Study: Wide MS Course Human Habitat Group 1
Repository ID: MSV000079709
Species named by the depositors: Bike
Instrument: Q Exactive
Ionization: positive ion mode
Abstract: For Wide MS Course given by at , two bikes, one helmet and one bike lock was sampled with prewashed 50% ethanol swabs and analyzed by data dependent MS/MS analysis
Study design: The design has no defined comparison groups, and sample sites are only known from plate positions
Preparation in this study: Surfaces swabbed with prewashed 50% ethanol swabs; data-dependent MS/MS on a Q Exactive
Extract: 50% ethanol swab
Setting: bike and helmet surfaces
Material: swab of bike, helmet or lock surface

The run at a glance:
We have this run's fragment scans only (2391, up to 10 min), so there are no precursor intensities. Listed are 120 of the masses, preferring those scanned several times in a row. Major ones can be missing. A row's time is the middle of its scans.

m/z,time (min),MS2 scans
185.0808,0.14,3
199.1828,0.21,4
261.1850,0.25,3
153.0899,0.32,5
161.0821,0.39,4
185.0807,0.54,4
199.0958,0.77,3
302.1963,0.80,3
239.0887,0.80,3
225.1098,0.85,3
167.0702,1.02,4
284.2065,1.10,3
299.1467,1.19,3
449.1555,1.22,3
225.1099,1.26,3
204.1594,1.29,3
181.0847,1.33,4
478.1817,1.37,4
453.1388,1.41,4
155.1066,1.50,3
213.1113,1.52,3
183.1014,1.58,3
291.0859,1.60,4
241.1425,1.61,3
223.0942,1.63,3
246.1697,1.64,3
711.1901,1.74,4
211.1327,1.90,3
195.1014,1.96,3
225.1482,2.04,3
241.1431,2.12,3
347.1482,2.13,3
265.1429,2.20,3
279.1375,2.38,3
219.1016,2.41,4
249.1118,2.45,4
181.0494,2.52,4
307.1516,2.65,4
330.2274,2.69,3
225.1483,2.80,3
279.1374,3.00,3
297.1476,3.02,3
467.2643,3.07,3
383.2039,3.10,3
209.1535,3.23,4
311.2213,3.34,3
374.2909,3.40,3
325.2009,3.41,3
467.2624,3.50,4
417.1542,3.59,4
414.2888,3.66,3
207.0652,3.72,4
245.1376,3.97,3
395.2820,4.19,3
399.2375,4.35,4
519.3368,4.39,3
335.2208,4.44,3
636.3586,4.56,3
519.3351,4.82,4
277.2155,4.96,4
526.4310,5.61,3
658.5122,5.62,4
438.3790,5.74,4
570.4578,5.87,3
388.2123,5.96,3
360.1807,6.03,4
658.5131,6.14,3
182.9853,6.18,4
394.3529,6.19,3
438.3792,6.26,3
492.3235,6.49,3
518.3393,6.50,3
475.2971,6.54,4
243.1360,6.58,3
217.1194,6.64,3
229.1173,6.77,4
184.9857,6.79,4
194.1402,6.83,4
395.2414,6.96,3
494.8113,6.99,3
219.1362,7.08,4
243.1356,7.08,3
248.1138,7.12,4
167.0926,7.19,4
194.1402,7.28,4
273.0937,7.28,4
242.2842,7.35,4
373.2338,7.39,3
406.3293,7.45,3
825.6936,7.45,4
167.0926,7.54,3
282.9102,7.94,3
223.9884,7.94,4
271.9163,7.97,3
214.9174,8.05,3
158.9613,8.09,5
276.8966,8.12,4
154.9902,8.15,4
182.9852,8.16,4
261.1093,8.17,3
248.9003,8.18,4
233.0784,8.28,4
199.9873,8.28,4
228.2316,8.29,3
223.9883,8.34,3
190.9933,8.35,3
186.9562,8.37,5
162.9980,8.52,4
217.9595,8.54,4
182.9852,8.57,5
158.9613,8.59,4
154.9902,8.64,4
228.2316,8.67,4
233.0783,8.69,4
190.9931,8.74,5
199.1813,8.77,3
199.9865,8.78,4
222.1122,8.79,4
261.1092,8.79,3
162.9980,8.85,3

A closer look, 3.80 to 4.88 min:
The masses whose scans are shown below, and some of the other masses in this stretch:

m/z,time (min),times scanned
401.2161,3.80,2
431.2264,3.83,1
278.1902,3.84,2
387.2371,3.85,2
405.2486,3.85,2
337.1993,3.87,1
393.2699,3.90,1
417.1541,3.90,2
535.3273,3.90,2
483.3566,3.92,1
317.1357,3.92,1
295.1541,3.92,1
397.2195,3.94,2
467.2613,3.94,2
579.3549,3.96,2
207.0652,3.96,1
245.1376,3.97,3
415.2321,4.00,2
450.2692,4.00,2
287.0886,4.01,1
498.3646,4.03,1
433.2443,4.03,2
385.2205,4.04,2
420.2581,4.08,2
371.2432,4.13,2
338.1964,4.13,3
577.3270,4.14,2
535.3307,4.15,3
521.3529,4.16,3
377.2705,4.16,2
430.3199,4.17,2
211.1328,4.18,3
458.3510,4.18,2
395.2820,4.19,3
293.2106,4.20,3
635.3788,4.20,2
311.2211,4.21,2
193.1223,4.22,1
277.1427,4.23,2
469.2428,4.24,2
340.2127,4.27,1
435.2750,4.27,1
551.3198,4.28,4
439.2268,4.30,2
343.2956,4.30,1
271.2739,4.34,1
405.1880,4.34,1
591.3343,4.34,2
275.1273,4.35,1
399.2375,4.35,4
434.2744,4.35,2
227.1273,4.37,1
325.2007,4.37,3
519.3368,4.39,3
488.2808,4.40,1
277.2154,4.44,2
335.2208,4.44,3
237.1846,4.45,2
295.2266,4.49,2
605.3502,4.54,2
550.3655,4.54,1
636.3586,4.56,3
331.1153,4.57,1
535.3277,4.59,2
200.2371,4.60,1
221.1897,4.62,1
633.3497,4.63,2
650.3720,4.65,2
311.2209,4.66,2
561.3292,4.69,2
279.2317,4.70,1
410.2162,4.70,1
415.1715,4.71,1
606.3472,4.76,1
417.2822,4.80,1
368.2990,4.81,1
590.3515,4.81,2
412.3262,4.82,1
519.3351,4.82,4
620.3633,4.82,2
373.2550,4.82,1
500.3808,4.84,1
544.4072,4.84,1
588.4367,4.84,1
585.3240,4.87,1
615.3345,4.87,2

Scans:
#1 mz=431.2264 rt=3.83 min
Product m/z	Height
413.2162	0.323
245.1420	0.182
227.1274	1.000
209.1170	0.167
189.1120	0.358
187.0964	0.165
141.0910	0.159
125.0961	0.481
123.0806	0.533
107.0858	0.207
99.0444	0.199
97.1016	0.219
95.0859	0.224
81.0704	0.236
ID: Ion formula probably C21H35O9+.
Assigned peaks:
- 81.0704 = C6H9+
- 95.0859 = C7H11+
- 97.1016 = C7H13+
- 99.0444 = C5H7O2+
- 107.0858 = C8H11+
- 141.0910 = C8H13O2+
- 187.0964 = C9H15O4+
- 189.1120 = C9H17O4+
- 209.1170 = C12H17O3+
- 227.1274 = C12H19O4+
- 413.2162 = C21H33O8+ (loss of H2O)

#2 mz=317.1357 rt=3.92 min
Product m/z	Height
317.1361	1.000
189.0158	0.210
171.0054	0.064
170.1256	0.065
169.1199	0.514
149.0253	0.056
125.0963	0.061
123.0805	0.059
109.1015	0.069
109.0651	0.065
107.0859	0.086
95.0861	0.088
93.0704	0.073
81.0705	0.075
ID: [M+Na]+ of C16H22O5; probably Mono(2-ethyl-5-hydroxyhexyl)phthalate, CCC(CCC(C)O)COC(=O)c1ccccc1C(=O)O or a near isomer. Estimated probability 0.75. Likely class: Benzene and substituted derivatives.
Assigned peaks:
- 81.0705 = C6H9+
- 93.0704 = C7H9+
- 95.0861 = C7H11+
- 107.0859 = C8H11+
- 109.0651 = C7H9O+
- 109.1015 = C8H13+
- 169.1199 = C8H18NaO2+
- 189.0158 = C8H6NaO4+
- 317.1361 = precursor
Ranked candidates for C16H22O5 [M+Na]+:
- Mono(2-ethyl-5-hydroxyhexyl)phthalate, CCC(CCC(C)O)COC(=O)c1ccccc1C(=O)O: 0.32
- not listed: 0.68

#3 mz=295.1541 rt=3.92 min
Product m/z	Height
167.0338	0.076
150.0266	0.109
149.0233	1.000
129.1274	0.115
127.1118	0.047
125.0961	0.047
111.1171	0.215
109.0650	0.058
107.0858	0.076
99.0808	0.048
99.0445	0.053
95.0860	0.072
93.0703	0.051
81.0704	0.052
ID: Elutes with scan 2, and the two masses fit one molecule, C16H22O5, as [M+Na]+ there and [M+H]+ here. [M+H]+ of C16H22O5; probably Mono(2-ethyl-5-hydroxyhexyl)phthalate, CCC(CCC(C)O)COC(=O)c1ccccc1C(=O)O or a near isomer. Estimated probability 0.75. Likely class: Benzene and substituted derivatives.
Assigned peaks:
- 81.0704 = C6H9+
- 93.0703 = C7H9+
- 95.0860 = C7H11+
- 99.0445 = C5H7O2+
- 99.0808 = C6H11O+
- 107.0858 = C8H11+
- 109.0650 = C7H9O+
- 111.1171 = C8H15+
- 127.1118 = C8H15O+
- 129.1274 = C8H17O+
- 149.0233 = C8H5O3+
- 167.0338 = C8H7O4+
Ranked candidates for C16H22O5 [M+H]+:
- Mono(2-ethyl-5-hydroxyhexyl)phthalate, CCC(CCC(C)O)COC(=O)c1ccccc1C(=O)O: 0.43
- not listed: 0.57

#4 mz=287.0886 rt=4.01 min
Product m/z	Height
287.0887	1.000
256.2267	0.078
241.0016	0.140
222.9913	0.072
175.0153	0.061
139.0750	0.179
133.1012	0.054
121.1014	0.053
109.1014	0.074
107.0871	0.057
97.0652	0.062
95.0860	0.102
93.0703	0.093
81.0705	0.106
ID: Ion formula probably C14H16NaO5+. Estimated probability 0.65.
Assigned peaks:
- 81.0705 = C6H9+
- 93.0703 = C7H9+
- 95.0860 = C7H11+
- 97.0652 = C6H9O+
- 109.1014 = C8H13+
- 133.1012 = C10H13+
- 139.0750 = C8H11O2+
- 287.0887 = precursor

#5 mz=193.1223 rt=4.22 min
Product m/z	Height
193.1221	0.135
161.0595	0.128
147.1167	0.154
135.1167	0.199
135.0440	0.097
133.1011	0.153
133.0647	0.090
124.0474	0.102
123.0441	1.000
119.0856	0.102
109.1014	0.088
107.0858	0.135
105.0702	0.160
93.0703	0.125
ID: Ion formula C12H17O2+; adduct and structure open. Estimated probability 1.00.
Assigned peaks:
- 93.0703 = C7H9+
- 105.0702 = C8H9+ (loss of C4H8O2)
- 107.0858 = C8H11+ (loss of C4H6O2)
- 109.1014 = C8H13+ (loss of C4H4O2)
- 119.0856 = C9H11+ (loss of C3H6O2)
- 123.0441 = C7H7O2+ (loss of C5H10)
- 133.0647 = C9H9O+ (loss of C3H8O)
- 133.1011 = C10H13+ (loss of C2H4O2)
- 135.0440 = C8H7O2+ (loss of C4H10)
- 135.1167 = C10H15+ (loss of C2H2O2)
- 147.1167 = C11H15+ (loss of CH2O2)
- 193.1221 = precursor

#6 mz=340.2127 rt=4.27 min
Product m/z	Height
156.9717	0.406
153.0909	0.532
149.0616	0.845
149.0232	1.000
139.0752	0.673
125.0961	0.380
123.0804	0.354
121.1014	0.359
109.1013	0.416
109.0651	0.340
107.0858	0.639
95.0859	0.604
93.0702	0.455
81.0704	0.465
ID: Ion formula probably C18H30NO5+. Estimated probability 0.68.
Assigned peaks:
- 81.0704 = C6H9+
- 93.0702 = C7H9+
- 95.0859 = C7H11+
- 107.0858 = C8H11+
- 109.0651 = C7H9O+
- 109.1013 = C8H13+
- 139.0752 = C8H11O2+
- 149.0232 = C8H5O3+
- 153.0909 = C9H13O2+

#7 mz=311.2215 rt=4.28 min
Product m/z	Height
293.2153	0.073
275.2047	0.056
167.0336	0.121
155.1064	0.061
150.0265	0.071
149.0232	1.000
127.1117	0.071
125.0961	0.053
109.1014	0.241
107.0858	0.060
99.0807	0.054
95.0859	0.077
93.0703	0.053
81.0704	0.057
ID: Ion formula probably C18H31O4+.

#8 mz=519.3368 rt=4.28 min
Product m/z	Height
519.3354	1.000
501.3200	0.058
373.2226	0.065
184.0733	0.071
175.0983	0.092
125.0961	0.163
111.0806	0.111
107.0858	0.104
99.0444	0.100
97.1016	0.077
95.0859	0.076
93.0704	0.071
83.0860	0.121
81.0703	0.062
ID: Small ions: 111.0806 C7H11O+, 107.0858 C8H11+, 99.0444 C5H7O2+, 97.1016 C7H13+, 95.0859 C7H11+, 93.0704 C7H9+, 83.0860 C6H11+, 81.0703 C6H9+.

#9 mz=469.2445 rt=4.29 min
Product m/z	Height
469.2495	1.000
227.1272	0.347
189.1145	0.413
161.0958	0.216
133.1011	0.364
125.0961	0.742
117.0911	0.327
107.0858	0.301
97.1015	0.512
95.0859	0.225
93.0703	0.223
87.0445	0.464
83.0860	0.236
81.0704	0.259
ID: Tentative formulas, best first: C24H37O9+ 0.20; C25H33N4O5+ 0.11. Small ions: 133.1011 C10H13+, 117.0911 C6H13O2+, 107.0858 C8H11+, 97.1015 C7H13+, 95.0859 C7H11+, 93.0703 C7H9+, 87.0445 C4H7O2+, 83.0860 C6H11+, 81.0704 C6H9+.

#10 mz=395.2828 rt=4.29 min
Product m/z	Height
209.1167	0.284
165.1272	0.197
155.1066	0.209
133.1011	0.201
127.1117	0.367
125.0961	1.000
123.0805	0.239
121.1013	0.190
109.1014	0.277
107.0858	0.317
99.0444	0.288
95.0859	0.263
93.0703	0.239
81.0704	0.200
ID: Tentative formulas, best first: C20H43O5S+ 0.43. Small ions: 165.1272 C11H17O+, 155.1066 C9H15O2+, 133.1011 C10H13+, 127.1117 C8H15O+, 109.1014 C8H13+, 107.0858 C8H11+, 99.0444 C5H7O2+, 95.0859 C7H11+, 93.0703 C7H9+, 81.0704 C6H9+.

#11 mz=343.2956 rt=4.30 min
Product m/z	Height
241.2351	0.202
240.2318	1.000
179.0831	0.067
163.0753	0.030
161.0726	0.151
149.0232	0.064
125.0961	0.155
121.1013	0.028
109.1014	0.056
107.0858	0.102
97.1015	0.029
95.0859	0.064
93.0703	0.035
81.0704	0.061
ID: Ion formula C19H39N2O3+; adduct and structure open. Estimated probability 1.00.
Assigned peaks:
- 81.0704 = C6H9+
- 95.0859 = C7H11+
- 107.0858 = C8H11+
- 109.1014 = C8H13+
- 240.2318 = C15H30NO+

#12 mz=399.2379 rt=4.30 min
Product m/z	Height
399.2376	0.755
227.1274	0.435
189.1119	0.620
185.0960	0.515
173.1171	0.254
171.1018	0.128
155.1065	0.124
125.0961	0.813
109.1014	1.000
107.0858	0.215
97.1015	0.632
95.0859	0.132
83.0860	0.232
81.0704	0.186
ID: C21H35O7+; most likely C21H34O7 as [M+H]+. No structure assigned. Estimated probability 0.72.
Assigned peaks:
- 81.0704 = C6H9+
- 83.0860 = C6H11+
- 95.0859 = C7H11+
- 97.1015 = C7H13+
- 107.0858 = C8H11+
- 109.1014 = C8H13+
- 155.1065 = C9H15O2+
- 171.1018 = C9H15O3+
- 173.1171 = C9H17O3+
- 185.0960 = C13H13O+
- 189.1119 = C9H17O4+
- 227.1274 = C12H19O4+
- 399.2376 = precursor

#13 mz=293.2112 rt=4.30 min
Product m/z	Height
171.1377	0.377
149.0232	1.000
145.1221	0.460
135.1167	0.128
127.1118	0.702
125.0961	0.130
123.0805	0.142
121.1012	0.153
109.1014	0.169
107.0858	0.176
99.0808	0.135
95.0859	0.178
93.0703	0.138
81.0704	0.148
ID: Ion formula C18H29O3+; adduct and structure open. Estimated probability 1.00.
Assigned peaks:
- 81.0704 = C6H9+
- 93.0703 = C7H9+
- 95.0859 = C7H11+
- 99.0808 = C6H11O+
- 107.0858 = C8H11+
- 109.1014 = C8H13+
- 127.1118 = C8H15O+
- 135.1167 = C10H15+
- 145.1221 = C8H17O2+
- 171.1377 = C10H19O2+

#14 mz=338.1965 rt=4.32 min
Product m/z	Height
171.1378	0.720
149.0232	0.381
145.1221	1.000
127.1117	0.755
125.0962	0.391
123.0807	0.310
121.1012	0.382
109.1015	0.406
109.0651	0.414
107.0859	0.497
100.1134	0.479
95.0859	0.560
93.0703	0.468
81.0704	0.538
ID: Ion formula probably C18H28NO5+. Another ion of the same compound would help confirm this. Estimated probability 0.68.
Assigned peaks:
- 81.0704 = C6H9+
- 93.0703 = C7H9+
- 95.0859 = C7H11+
- 107.0859 = C8H11+
- 109.0651 = C7H9O+
- 109.1015 = C8H13+
- 127.1117 = C8H15O+
- 145.1221 = C8H17O2+
- 149.0232 = C8H5O3+
- 171.1378 = C10H19O2+

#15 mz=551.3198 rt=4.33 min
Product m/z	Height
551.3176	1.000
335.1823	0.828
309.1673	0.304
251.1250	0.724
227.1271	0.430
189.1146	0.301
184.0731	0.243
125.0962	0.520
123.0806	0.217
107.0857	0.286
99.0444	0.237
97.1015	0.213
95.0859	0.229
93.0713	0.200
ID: Small ions: 107.0857 C8H11+, 99.0444 C5H7O2+, 97.1015 C7H13+, 95.0859 C7H11+.

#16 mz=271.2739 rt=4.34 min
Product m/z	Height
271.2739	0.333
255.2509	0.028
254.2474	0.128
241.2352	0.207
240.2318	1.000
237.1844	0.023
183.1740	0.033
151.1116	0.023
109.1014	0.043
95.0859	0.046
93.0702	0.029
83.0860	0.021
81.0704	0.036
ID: C16H35N2O+; most likely C16H34N2O as [M+H]+. No structure assigned. Estimated probability 0.99.
Assigned peaks:
- 95.0859 = C7H11+
- 109.1014 = C8H13+
- 240.2318 = C15H30NO+ (loss of CH5N)
- 254.2474 = C16H32NO+ (loss of NH3)
- 271.2739 = precursor
Ranked candidates for C16H34N2O [M+H]+:
- N-[3-(methylamino)propyl]dodecanamide, CCCCCCCCCCCC(=O)NCCCNC: 0.25
- not listed: 0.75

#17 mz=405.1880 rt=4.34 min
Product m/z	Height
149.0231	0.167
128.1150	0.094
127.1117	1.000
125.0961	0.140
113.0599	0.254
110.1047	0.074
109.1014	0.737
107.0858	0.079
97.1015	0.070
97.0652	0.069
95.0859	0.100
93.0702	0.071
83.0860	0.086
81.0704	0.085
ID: Tentative formulas, best first: C20H30NaO7+ 0.22. Small ions: 127.1117 C8H15O+, 113.0599 C6H9O2+, 109.1014 C8H13+, 107.0858 C8H11+, 97.1015 C7H13+, 97.0652 C6H9O+, 95.0859 C7H11+, 93.0702 C7H9+, 83.0860 C6H11+, 81.0704 C6H9+.

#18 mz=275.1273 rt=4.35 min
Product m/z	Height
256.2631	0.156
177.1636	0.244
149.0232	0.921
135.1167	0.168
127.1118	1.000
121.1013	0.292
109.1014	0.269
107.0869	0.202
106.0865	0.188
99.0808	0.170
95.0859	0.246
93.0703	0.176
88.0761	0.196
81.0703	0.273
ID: Ion formula probably C16H19O4+. Estimated probability 0.73.
Assigned peaks:
- 81.0703 = C6H9+
- 93.0703 = C7H9+
- 95.0859 = C7H11+
- 99.0808 = C6H11O+
- 109.1014 = C8H13+
- 127.1118 = C8H15O+
- 135.1167 = C10H15+
- 149.0232 = C8H5O3+

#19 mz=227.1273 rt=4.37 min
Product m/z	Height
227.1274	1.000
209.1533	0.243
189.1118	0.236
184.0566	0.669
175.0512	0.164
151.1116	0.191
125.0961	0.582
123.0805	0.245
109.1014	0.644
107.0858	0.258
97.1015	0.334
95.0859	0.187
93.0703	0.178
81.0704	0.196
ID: Ion formula C12H19O4+; adduct and structure open. Estimated probability 0.99.
Assigned peaks:
- 81.0704 = C6H9+
- 93.0703 = C7H9+
- 95.0859 = C7H11+
- 97.1015 = C7H13+
- 107.0858 = C8H11+
- 109.1014 = C8H13+
- 151.1116 = C10H15O+ (loss of C2H4O3)
- 189.1118 = C9H17O4+ (loss of C3H2)
- 227.1274 = precursor

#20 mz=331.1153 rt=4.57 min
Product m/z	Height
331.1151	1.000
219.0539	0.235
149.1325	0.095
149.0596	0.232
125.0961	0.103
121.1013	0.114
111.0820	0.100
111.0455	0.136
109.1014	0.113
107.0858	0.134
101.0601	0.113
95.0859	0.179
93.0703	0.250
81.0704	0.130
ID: Ion formula probably C16H20NaO6+. Estimated probability 0.60.
Assigned peaks:
- 81.0704 = C6H9+
- 93.0703 = C7H9+
- 95.0859 = C7H11+
- 101.0601 = C5H9O2+
- 107.0858 = C8H11+
- 109.1014 = C8H13+
- 149.0596 = C9H9O2+
- 149.1325 = C11H17+
- 331.1151 = precursor

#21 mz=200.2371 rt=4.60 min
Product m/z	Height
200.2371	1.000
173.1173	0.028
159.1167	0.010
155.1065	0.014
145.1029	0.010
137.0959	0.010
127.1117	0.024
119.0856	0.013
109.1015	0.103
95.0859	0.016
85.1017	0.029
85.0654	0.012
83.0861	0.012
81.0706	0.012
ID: Ion formula probably C13H30N+.

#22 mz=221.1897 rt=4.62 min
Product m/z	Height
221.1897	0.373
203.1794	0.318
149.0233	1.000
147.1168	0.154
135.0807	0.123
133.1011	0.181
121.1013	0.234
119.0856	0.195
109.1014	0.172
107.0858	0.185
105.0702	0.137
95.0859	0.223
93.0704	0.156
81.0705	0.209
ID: Ion formula C15H25O+; adduct and structure open. Estimated probability 1.00.
Assigned peaks:
- 81.0705 = C6H9+
- 93.0704 = C7H9+
- 95.0859 = C7H11+
- 105.0702 = C8H9+
- 107.0858 = C8H11+
- 109.1014 = C8H13+
- 119.0856 = C9H11+
- 133.1011 = C10H13+ (loss of C5H12O)
- 147.1168 = C11H15+ (loss of C4H10O)
- 203.1794 = C15H23+ (loss of H2O)
- 221.1897 = precursor

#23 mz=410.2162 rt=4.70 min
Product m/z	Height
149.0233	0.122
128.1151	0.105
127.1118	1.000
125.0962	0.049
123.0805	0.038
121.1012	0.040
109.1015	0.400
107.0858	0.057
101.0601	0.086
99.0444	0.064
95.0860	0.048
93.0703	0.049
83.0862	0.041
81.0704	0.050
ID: Tentative formulas, best first: C21H32NO7+ 0.36. Small ions: 127.1118 C8H15O+, 109.1015 C8H13+, 107.0858 C8H11+, 101.0601 C5H9O2+, 99.0444 C5H7O2+.

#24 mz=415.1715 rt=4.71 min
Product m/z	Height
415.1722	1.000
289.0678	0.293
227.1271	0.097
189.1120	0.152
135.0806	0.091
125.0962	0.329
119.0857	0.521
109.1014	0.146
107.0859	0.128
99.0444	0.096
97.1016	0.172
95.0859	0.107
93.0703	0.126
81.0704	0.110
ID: Tentative formulas, best first: C18H27N2O9+ 0.23; C21H28NaO7+ 0.10. Small ions: 119.0857 C9H11+, 109.1014 C8H13+, 107.0859 C8H11+, 99.0444 C5H7O2+, 97.1016 C7H13+, 95.0859 C7H11+, 93.0703 C7H9+, 81.0704 C6H9+.

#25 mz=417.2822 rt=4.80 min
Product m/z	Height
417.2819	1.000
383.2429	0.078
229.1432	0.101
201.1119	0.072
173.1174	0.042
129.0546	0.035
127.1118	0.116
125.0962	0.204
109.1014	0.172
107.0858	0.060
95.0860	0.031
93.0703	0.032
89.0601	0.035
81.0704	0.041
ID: C20H42NaO7+; most likely C20H42O7 as [M+Na]+. No structure assigned. Estimated probability 0.93. Likely class: Organooxygen compounds. Another ion of the same compound would help confirm this.
Assigned peaks:
- 81.0704 = C6H9+
- 89.0601 = C4H9O2+
- 93.0703 = C7H9+
- 95.0860 = C7H11+
- 107.0858 = C8H11+
- 109.1014 = C8H13+
- 127.1118 = C8H15O+
- 129.0546 = C6H9O3+
- 173.1174 = C9H17O3+
- 201.1119 = C10H17O4+
- 229.1432 = C12H21O4+
- 417.2819 = precursor

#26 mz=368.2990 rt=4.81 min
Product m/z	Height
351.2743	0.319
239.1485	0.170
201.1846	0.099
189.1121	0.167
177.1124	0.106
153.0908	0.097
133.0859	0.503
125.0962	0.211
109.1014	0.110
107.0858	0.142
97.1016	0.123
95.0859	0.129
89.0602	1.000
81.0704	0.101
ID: C18H42NO6+; most likely C18H38O6 as [M+NH4]+. No structure assigned. Estimated probability 0.98. Likely class: Organooxygen compounds.
Assigned peaks:
- 81.0704 = C6H9+
- 89.0602 = C4H9O2+
- 95.0859 = C7H11+
- 97.1016 = C7H13+
- 107.0858 = C8H11+
- 109.1014 = C8H13+
- 133.0859 = C6H13O3+
- 153.0908 = C9H13O2+
- 177.1124 = C8H17O4+
- 189.1121 = C9H17O4+
- 201.1846 = C12H25O2+
- 239.1485 = C10H23O6+
- 351.2743 = C18H39O6+ (loss of NH3)
Ranked candidates for C18H38O6 [M+NH4]+:
- 3,6,9,12,15-Pentaoxatricosan-1-ol, CCCCCCCCOCCOCCOCCOCCOCCO: 0.36
- not listed: 0.64

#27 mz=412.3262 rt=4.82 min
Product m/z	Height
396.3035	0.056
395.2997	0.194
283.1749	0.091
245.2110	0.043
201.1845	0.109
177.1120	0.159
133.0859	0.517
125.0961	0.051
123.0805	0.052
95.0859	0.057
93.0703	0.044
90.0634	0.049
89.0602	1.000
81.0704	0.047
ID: Comes out with scan 25, and together they fit one molecule, C20H42O7, as [M+Na]+ there and [M+NH4]+ here. The ion is then C20H46NO7+.
Assigned peaks:
- 81.0704 = C6H9+
- 89.0602 = C4H9O2+
- 93.0703 = C7H9+
- 95.0859 = C7H11+
- 133.0859 = C6H13O3+
- 177.1120 = C8H17O4+
- 201.1845 = C12H25O2+
- 283.1749 = C12H27O7+
- 395.2997 = C20H43O7+ (loss of NH3)
Ranked candidates for C20H42O7 [M+NH4]+:
- CCCCCCCCOCCOCCOCCOCCOCCOCCO: 0.38
- CCCCC(CC)COCCOCCOCCOCCOCCOCCO: 0.04
- not listed: 0.58

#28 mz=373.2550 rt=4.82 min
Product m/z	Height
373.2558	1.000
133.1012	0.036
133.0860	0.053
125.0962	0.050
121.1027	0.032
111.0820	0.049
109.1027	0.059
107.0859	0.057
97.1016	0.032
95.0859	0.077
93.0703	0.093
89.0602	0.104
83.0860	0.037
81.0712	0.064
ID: Appears at about the same time as scan 26, and the two masses fit one molecule, C18H38O6, as [M+NH4]+ there and [M+Na]+ here. So this ion is probably C18H38NaO6+.
Assigned peaks:
- 83.0860 = C6H11+
- 89.0602 = C4H9O2+
- 93.0703 = C7H9+
- 95.0859 = C7H11+
- 97.1016 = C7H13+
- 107.0859 = C8H11+
- 133.0860 = C6H13O3+
- 133.1012 = C10H13+
- 373.2558 = precursor

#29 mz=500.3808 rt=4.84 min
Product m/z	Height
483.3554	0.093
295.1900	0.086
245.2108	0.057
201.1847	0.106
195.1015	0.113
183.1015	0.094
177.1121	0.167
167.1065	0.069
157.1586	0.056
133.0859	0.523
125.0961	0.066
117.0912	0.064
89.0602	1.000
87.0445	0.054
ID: C24H54NO9+; most likely C24H50O9 as [M+NH4]+. No structure assigned. Estimated probability 1.00. Likely class: Organooxygen compounds.
Assigned peaks:
- 87.0445 = C4H7O2+
- 89.0602 = C4H9O2+
- 117.0912 = C6H13O2+
- 133.0859 = C6H13O3+
- 157.1586 = C10H21O+
- 167.1065 = C10H15O2+
- 177.1121 = C8H17O4+
- 183.1015 = C10H15O3+
- 195.1015 = C11H15O3+
- 201.1847 = C12H25O2+
- 245.2108 = C14H29O3+
Ranked candidates for C24H50O9 [M+NH4]+:
- CCCCCCCCOCCOCCOCCOCCOCCOCCOCCOCCO: 0.37
- not listed: 0.63

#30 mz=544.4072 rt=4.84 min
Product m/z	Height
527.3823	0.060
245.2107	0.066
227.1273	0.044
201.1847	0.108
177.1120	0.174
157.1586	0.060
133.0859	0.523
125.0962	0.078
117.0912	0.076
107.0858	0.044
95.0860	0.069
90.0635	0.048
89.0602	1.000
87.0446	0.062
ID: Ion formula probably C26H58NO10+. The call may need more than this one scan. Estimated probability 0.60.
Assigned peaks:
- 87.0446 = C4H7O2+
- 89.0602 = C4H9O2+
- 95.0860 = C7H11+
- 107.0858 = C8H11+
- 117.0912 = C6H13O2+
- 133.0859 = C6H13O3+
- 157.1586 = C10H21O+
- 177.1120 = C8H17O4+
- 201.1847 = C12H25O2+
- 227.1273 = C12H19O4+
- 245.2107 = C14H29O3+

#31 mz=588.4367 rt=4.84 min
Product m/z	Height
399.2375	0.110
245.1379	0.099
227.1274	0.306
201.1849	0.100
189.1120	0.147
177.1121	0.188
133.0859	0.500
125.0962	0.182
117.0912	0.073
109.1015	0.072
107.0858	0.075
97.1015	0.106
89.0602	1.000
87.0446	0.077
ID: Small ions: 133.0859 C6H13O3+, 117.0912 C6H13O2+, 109.1015 C8H13+, 107.0858 C8H11+, 97.1015 C7H13+, 89.0602 C4H9O2+, 87.0446 C4H7O2+.

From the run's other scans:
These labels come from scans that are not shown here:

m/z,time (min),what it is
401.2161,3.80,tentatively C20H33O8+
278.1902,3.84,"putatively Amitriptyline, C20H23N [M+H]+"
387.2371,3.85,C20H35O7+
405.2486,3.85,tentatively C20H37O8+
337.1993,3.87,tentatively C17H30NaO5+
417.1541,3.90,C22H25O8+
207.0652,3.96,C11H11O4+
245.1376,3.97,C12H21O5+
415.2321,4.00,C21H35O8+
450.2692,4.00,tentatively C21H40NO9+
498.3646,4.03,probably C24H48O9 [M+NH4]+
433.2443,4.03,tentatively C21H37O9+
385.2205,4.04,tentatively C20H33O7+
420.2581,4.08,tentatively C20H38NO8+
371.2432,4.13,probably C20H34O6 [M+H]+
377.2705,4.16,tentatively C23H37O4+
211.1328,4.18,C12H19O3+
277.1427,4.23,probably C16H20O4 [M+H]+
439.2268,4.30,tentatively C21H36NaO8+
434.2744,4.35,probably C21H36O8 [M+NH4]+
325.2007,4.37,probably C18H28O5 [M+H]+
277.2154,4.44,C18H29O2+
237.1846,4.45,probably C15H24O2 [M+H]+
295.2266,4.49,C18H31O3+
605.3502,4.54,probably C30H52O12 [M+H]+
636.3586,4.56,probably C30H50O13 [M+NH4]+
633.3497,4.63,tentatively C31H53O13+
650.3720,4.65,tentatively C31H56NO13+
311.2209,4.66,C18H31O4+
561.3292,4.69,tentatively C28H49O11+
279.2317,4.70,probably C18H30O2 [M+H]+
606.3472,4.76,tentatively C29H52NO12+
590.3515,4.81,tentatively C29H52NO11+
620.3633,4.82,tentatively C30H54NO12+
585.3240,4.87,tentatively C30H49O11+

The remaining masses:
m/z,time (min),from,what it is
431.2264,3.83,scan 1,tentatively C21H35O9+
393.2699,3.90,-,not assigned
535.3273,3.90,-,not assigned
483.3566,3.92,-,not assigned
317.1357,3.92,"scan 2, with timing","probably [M+Na]+ of the molecule that gives 295.1541 (likely Mono(2-ethyl-5-hydroxyhexyl)phthalate or an isomer), usually a lab contaminant"
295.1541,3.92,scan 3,"likely Mono(2-ethyl-5-hydroxyhexyl)phthalate or an isomer, C16H22O5 [M+H]+, usually a lab contaminant"
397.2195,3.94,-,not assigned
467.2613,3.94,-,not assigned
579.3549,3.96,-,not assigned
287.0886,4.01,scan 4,tentatively C14H16NaO5+
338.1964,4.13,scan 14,tentatively C18H28NO5+
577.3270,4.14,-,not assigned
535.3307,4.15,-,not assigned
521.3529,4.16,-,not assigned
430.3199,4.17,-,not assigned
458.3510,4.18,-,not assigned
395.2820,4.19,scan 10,not assigned
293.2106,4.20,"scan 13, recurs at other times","C18H29O3+ (perhaps background, or a peak's tail)"
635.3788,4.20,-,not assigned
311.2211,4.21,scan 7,tentatively C18H31O4+
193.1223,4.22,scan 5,C12H17O2+
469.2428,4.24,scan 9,not assigned
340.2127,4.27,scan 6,tentatively C18H30NO5+
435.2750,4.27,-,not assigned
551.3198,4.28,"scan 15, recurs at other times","not assigned (perhaps background, or a peak's tail)"
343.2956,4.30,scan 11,C19H39N2O3+
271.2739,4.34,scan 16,probably C16H34N2O [M+H]+
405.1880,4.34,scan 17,not assigned
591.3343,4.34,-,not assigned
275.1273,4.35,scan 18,tentatively C16H19O4+
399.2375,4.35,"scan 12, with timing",probably [M+H-H2O]+ of the molecule that gives 434.2744 (C21H36O8)
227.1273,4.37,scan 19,C12H19O4+
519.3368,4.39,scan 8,not assigned
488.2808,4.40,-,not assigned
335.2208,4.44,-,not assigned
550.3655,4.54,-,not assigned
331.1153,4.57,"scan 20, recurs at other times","tentatively C16H20NaO6+ (perhaps background, or a peak's tail)"
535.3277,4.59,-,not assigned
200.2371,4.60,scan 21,tentatively C13H30N+
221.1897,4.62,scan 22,C15H25O+
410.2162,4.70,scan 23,not assigned
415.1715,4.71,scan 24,not assigned
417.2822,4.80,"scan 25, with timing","probably [M+Na]+ of the molecule that gives 412.3262 (C20H42O7), in a PEG-type series, so probably a contaminant"
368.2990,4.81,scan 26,"probably C18H38O6 [M+NH4]+, in a PEG-type series, so probably a contaminant"
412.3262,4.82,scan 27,"probably C20H42O7 [M+NH4]+, in a PEG-type series, so probably a contaminant"
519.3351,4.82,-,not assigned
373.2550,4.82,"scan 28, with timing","probably [M+Na]+ of the molecule that gives 368.2990 (C18H38O6), in a PEG-type series, so probably a contaminant"
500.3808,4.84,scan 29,"probably C24H50O9 [M+NH4]+, in a PEG-type series, so probably a contaminant"
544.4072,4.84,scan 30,"tentatively C26H58NO10+, in a PEG-type series, so probably a contaminant"
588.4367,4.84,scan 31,not assigned
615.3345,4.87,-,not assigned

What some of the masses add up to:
- At 3.92 min, 2 masses probably come from one molecule, likely Mono(2-ethyl-5-hydroxyhexyl)phthalate or an isomer (C16H22O5), usually a lab contaminant: 295.1541 [M+H]+ and 317.1357 [M+Na]+.
- At 4.35 min, 2 masses probably come from one molecule, C21H36O8: 434.2744 [M+NH4]+ and 399.2375 [M+H-H2O]+.
- At 4.81 min, 2 masses probably come from one molecule, C18H38O6, in a PEG-type series, so probably a contaminant: 368.2990 [M+NH4]+ and 373.2550 [M+Na]+.
- At 4.82 min, 2 masses probably come from one molecule, C20H42O7, in a PEG-type series, so probably a contaminant: 412.3262 [M+NH4]+ and 417.2822 [M+Na]+.